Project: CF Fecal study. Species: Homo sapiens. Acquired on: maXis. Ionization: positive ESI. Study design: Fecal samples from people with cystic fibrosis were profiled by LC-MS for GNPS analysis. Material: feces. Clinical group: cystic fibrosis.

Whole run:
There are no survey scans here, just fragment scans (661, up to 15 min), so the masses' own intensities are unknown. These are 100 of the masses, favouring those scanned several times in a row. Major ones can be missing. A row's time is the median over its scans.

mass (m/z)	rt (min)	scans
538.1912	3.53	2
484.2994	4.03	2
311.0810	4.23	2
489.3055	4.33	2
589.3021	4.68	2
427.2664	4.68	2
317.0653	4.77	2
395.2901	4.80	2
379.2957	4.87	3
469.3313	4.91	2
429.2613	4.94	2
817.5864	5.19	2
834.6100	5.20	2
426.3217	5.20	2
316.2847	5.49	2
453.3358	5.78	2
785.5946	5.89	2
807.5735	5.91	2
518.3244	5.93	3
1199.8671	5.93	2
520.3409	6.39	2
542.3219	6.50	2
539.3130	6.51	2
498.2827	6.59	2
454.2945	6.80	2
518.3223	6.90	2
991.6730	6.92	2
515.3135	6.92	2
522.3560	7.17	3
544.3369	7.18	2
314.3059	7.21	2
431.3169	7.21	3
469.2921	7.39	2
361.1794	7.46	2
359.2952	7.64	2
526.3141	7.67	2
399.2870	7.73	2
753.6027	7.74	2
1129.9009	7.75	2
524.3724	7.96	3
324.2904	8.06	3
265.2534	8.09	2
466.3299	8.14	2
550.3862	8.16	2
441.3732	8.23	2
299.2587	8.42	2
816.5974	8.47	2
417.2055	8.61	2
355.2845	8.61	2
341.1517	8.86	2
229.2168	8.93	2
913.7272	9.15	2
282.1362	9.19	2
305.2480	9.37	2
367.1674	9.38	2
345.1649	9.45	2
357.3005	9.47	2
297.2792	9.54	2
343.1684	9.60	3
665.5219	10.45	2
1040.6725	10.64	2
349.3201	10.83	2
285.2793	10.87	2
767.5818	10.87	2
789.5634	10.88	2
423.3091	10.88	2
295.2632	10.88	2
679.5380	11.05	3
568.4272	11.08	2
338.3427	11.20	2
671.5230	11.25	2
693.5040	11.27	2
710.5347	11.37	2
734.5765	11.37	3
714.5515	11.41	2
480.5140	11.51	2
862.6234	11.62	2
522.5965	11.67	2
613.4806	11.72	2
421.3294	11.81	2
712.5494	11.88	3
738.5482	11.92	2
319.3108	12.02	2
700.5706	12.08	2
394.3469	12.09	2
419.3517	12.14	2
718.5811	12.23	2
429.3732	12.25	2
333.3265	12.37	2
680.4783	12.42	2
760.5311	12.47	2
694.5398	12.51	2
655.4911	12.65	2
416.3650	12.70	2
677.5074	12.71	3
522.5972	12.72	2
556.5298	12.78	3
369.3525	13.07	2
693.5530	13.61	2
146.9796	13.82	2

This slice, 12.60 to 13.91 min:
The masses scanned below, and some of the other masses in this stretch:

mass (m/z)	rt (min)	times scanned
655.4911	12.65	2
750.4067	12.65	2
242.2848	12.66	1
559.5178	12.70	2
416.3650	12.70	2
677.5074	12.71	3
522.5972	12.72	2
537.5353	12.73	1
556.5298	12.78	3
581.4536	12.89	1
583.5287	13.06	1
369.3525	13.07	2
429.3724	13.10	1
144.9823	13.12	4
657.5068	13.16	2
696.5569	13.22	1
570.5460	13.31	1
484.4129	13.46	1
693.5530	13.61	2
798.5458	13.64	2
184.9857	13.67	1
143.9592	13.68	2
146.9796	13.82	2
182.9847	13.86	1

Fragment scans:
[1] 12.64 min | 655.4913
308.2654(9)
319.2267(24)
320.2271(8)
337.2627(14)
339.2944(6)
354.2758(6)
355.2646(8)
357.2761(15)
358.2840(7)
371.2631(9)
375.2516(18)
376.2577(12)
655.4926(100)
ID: Best ion formula, uncertain: C39H68NaO6+. This scan alone may not settle the call.
Annotated peaks:
  319.2267 C20H31O3+
  355.2646 C24H35O2+
  357.2761 C22H38NaO2+
  655.4926 C39H68NaO6+ (precursor)

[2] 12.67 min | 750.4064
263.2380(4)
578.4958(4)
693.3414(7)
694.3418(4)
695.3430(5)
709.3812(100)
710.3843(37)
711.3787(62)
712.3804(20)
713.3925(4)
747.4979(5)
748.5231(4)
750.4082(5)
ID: Formula candidates: C39H60NO13+ 0.24.

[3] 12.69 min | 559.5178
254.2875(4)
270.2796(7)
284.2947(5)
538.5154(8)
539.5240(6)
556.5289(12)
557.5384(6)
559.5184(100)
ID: Ion formula C34H68N2NaO2+; adduct and structure open. This ion alone may not settle the call.

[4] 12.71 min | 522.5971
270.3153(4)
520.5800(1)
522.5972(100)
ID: Ion formula C36H76N+; adduct and structure open. This scan alone may not settle the call.
Annotated peaks:
  270.3153 C18H40N+
  522.5972 C36H76N+ (precursor)

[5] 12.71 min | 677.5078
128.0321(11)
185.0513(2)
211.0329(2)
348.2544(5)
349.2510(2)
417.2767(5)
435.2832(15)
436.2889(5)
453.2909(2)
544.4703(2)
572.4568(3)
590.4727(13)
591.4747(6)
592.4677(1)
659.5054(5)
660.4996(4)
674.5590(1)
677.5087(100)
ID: Ion C37H70N2NaO7+, likely [M+Na]+ of C37H70N2O7; structure open. Class: Carboxylic acids and derivatives.
Annotated peaks:
  128.0321 C3H7NNaO3+
  211.0329 C6H8N2NaO5+
  348.2544 C21H34NO3+
  435.2832 C22H40N2NaO5+
  453.2909 C22H42N2NaO6+
  572.4568 C35H60N2O4+•
  590.4727 C34H65NNaO5+ (loss of C3H5NO2)
  677.5087 C37H70N2NaO7+ (precursor)
Candidates for C37H70N2O7 [M+Na]+, with the chance of each:
  CC(C)CCCCCCCCCCCC(=O)OC(CCCCCCCCCCCC(C)C)CC(=O)NCC(=O)NC(CO)C(=O)O, p=48%
  NAGlySer 15:0/17:0, CCCCCCCCCCCCCCC(=O)OC(CCCCCCCC)CCCCCCCC(=O)NCC(=O)NC(CO)C(=O)O, p=7%
  CCCC(C)CCCCCCCCCC(CC(=O)NCC(=O)NC(CO)C(=O)O)OC(=O)CCCCCCCCCCCC(C)C, p=5%
  not listed, p=40%

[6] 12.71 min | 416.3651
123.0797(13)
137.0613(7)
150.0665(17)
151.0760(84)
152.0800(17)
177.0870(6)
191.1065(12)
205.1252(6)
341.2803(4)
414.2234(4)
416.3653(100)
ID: Formula candidates: C24H51NO2P+ 0.13. By mass alone: 151.0760 C9H11O2+.

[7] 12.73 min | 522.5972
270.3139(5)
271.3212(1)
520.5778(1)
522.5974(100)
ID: Ion formula C36H76N+; adduct and structure open. Class: Organonitrogen compounds.
Annotated peaks:
  270.3139 C18H40N+
  522.5974 C36H76N+ (precursor)

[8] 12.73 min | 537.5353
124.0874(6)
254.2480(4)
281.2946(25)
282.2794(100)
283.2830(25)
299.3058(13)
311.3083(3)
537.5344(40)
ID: Tentatively N-[2-(hexadecanoylamino)ethyl]hexadecanamide, CCCCCCCCCCCCCCCC(=O)NCCNC(=O)CCCCCCCCCCCCCCC or a related isomer (C34H68N2O2, [M+H]+). Class: Fatty Acyls.
Annotated peaks:
  281.2946 C18H37N2+
  282.2794 C18H36NO+
  299.3058 C18H39N2O+
  537.5344 C34H69N2O2+ (precursor)

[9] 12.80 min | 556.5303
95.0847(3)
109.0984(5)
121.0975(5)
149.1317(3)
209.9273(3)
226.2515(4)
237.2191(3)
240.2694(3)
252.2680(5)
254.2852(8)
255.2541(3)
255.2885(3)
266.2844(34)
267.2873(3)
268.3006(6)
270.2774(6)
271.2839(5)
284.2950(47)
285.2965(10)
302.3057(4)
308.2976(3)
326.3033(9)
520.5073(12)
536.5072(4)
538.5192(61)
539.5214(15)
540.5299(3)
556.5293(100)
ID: Probably Cer 34:0;O3, C34H69NO4, as [M+H]+.
Annotated peaks:
  95.0847 C7H11+
  149.1317 C11H17+
  240.2694 C16H34N+
  252.2680 C17H34N+
  254.2852 C17H36N+
  266.2844 C18H36N+
  268.3006 C18H38N+
  284.2950 C18H38NO+
  302.3057 C18H40NO2+
  520.5073 C34H66NO2+ (loss of 2 H2O)
  538.5192 C34H68NO3+ (loss of H2O)
  556.5293 C34H70NO4+ (precursor)

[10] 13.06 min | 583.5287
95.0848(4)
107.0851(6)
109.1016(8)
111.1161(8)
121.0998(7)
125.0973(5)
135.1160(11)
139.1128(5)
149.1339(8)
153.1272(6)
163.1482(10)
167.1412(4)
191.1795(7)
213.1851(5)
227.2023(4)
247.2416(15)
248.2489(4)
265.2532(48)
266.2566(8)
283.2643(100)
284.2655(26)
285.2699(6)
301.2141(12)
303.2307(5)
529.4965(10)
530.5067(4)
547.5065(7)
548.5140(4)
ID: Ion formula C36H71O5+; adduct and structure open. Class: Fatty Acyls.
Annotated peaks:
  107.0851 C8H11+
  109.1016 C8H13+
  111.1161 C8H15+
  135.1160 C10H15+
  153.1272 C10H17O+
  163.1482 C12H19+
  191.1795 C14H23+
  213.1851 C13H25O2+
  247.2416 C18H31+
  265.2532 C18H33O+
  283.2643 C18H35O2+
  303.2307 C20H31O2+
  529.4965 C36H65O2+ (loss of 3 H2O)
  547.5065 C36H67O3+ (loss of 2 H2O)

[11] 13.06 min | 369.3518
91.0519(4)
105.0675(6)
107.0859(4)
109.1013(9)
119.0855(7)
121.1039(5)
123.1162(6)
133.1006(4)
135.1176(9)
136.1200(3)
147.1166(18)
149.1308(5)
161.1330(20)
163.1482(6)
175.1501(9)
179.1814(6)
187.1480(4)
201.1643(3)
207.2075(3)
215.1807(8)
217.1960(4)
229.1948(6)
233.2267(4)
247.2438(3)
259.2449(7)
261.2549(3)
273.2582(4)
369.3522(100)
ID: Ion formula C27H45+; adduct and structure open. Class: Steroids and steroid derivatives.
Annotated peaks:
  107.0859 C8H11+
  109.1013 C8H13+
  119.0855 C9H11+
  123.1162 C9H15+
  133.1006 C10H13+
  135.1176 C10H15+
  147.1166 C11H15+
  161.1330 C12H17+
  163.1482 C12H19+
  187.1480 C14H19+
  201.1643 C15H21+
  217.1960 C16H25+
  229.1948 C17H25+
  233.2267 C17H29+
  273.2582 C20H33+ (loss of C7H12)
  369.3522 C27H45+ (precursor)

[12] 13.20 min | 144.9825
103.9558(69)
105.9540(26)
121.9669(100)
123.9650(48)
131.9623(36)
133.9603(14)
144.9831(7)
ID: Reads as inorganic or metal-containing ion.

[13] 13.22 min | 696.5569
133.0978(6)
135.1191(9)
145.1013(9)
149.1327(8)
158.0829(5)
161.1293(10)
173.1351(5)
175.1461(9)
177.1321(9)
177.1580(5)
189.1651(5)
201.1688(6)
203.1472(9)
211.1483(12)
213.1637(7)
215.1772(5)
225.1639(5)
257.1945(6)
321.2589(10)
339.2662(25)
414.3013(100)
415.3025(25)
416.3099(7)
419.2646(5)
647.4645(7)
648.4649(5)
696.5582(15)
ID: Best ion formula, uncertain: C44H74NO5+. This ion alone may not settle the call.
Annotated peaks:
  145.1013 C11H13+
  149.1327 C11H17+
  211.1483 C16H19+
  213.1637 C16H21+
  225.1639 C17H21+
  321.2589 C24H33+
  339.2662 C24H35O+
  414.3013 C26H40NO3+
  696.5582 C44H74NO5+ (precursor)

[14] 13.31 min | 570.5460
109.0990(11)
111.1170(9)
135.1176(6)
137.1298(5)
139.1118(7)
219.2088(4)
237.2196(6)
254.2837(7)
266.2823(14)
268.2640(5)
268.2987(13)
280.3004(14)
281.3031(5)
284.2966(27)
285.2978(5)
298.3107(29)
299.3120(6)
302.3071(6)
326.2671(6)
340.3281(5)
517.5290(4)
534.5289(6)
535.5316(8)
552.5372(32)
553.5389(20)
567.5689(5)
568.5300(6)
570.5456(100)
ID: Probably Cer 35:0;O3, C35H71NO4, as [M+H]+.

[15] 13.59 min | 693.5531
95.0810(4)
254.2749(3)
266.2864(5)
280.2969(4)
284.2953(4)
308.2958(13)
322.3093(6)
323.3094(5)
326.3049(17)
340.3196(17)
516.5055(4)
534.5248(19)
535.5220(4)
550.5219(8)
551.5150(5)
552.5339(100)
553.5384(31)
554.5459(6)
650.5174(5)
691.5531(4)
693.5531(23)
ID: Probably PE-Cer 35:0;O3, C37H77N2O7P, as [M+H]+.
Annotated peaks:
  308.2958 C20H38NO+
  322.3093 C21H40NO+
  326.3049 C20H40NO2+
  340.3196 C21H42NO2+
  534.5248 C35H68NO2+
  550.5219 C35H68NO3+
  551.5150 C34H67N2O3+
  552.5339 C35H70NO3+
  693.5531 C37H78N2O7P+ (precursor)

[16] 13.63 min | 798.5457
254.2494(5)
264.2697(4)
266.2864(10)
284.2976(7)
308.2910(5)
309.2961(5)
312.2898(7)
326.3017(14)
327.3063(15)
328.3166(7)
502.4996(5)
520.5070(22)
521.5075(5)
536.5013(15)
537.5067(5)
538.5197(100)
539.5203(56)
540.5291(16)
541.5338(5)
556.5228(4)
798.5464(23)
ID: Probably PI-Cer 34:0;O3, C40H80NO12P, as [M+H]+.
Annotated peaks:
  312.2898 C19H38NO2+
  327.3063 C24H39+
  502.4996 C34H64NO+
  520.5070 C34H66NO2+
  536.5013 C34H66NO3+
  538.5197 C34H68NO3+
  539.5203 C38H67O+
  798.5464 C40H81NO12P+ (precursor)

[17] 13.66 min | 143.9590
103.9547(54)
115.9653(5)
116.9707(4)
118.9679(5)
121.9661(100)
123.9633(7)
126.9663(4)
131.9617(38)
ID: Reads as inorganic or metal-containing ion.

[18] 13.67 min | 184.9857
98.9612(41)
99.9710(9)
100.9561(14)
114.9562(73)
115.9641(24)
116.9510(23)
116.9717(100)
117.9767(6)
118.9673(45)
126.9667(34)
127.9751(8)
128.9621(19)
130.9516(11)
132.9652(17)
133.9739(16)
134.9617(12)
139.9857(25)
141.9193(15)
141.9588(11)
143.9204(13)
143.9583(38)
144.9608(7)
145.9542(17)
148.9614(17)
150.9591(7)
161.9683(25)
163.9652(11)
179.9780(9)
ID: Reads as inorganic or metal-containing ion.

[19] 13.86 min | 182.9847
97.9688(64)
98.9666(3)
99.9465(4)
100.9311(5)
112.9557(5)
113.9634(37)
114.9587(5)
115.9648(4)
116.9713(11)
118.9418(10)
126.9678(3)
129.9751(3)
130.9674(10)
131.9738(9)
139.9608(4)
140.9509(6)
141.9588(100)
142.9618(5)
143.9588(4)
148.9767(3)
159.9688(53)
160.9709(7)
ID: Reads as inorganic or metal-containing ion.

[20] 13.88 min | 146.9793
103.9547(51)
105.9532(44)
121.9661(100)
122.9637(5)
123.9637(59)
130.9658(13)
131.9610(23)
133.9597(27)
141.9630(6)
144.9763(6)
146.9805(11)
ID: Reads as inorganic or metal-containing ion.

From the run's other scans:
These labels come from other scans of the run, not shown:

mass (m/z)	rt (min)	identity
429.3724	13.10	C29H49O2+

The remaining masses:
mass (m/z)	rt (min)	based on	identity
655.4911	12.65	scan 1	tentatively C39H68NaO6+
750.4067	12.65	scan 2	unassigned
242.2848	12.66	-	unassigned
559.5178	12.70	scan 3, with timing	probably [M+Na]+ of the molecule that gives 537.5353 (tentatively N-[2-(hexadecanoylamino)ethyl]hexadecanamide or an isomer), usually a lab contaminant
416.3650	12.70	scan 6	unassigned
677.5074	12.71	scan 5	probably C37H70N2O7 [M+Na]+
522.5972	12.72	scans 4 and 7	probably C36H76N+
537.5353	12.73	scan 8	tentatively N-[2-(hexadecanoylamino)ethyl]hexadecanamide or an isomer, C34H68N2O2 [M+H]+, usually a lab contaminant
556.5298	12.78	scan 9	likely Cer 34:0;O3, C34H69NO4 [M+H]+
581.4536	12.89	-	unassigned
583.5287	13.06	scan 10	C36H71O5+
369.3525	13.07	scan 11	C27H45+
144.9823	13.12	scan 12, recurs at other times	probably an inorganic or metal-containing ion (perhaps background, or a peak's tail)
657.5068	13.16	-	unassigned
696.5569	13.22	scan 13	tentatively C44H74NO5+
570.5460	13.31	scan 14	likely Cer 35:0;O3, C35H71NO4 [M+H]+
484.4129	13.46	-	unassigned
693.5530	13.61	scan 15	likely PE-Cer 35:0;O3, C37H77N2O7P [M+H]+
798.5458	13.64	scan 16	likely PI-Cer 34:0;O3, C40H80NO12P [M+H]+
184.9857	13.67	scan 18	probably an inorganic or metal-containing ion
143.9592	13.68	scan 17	probably an inorganic or metal-containing ion
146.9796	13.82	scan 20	probably an inorganic or metal-containing ion
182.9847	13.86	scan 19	probably an inorganic or metal-containing ion

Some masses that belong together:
- At 12.73 min, 2 masses probably come from one molecule, tentatively N-[2-(hexadecanoylamino)ethyl]hexadecanamide or an isomer (C34H68N2O2), usually a lab contaminant: 537.5353 [M+H]+ and 559.5178 [M+Na]+.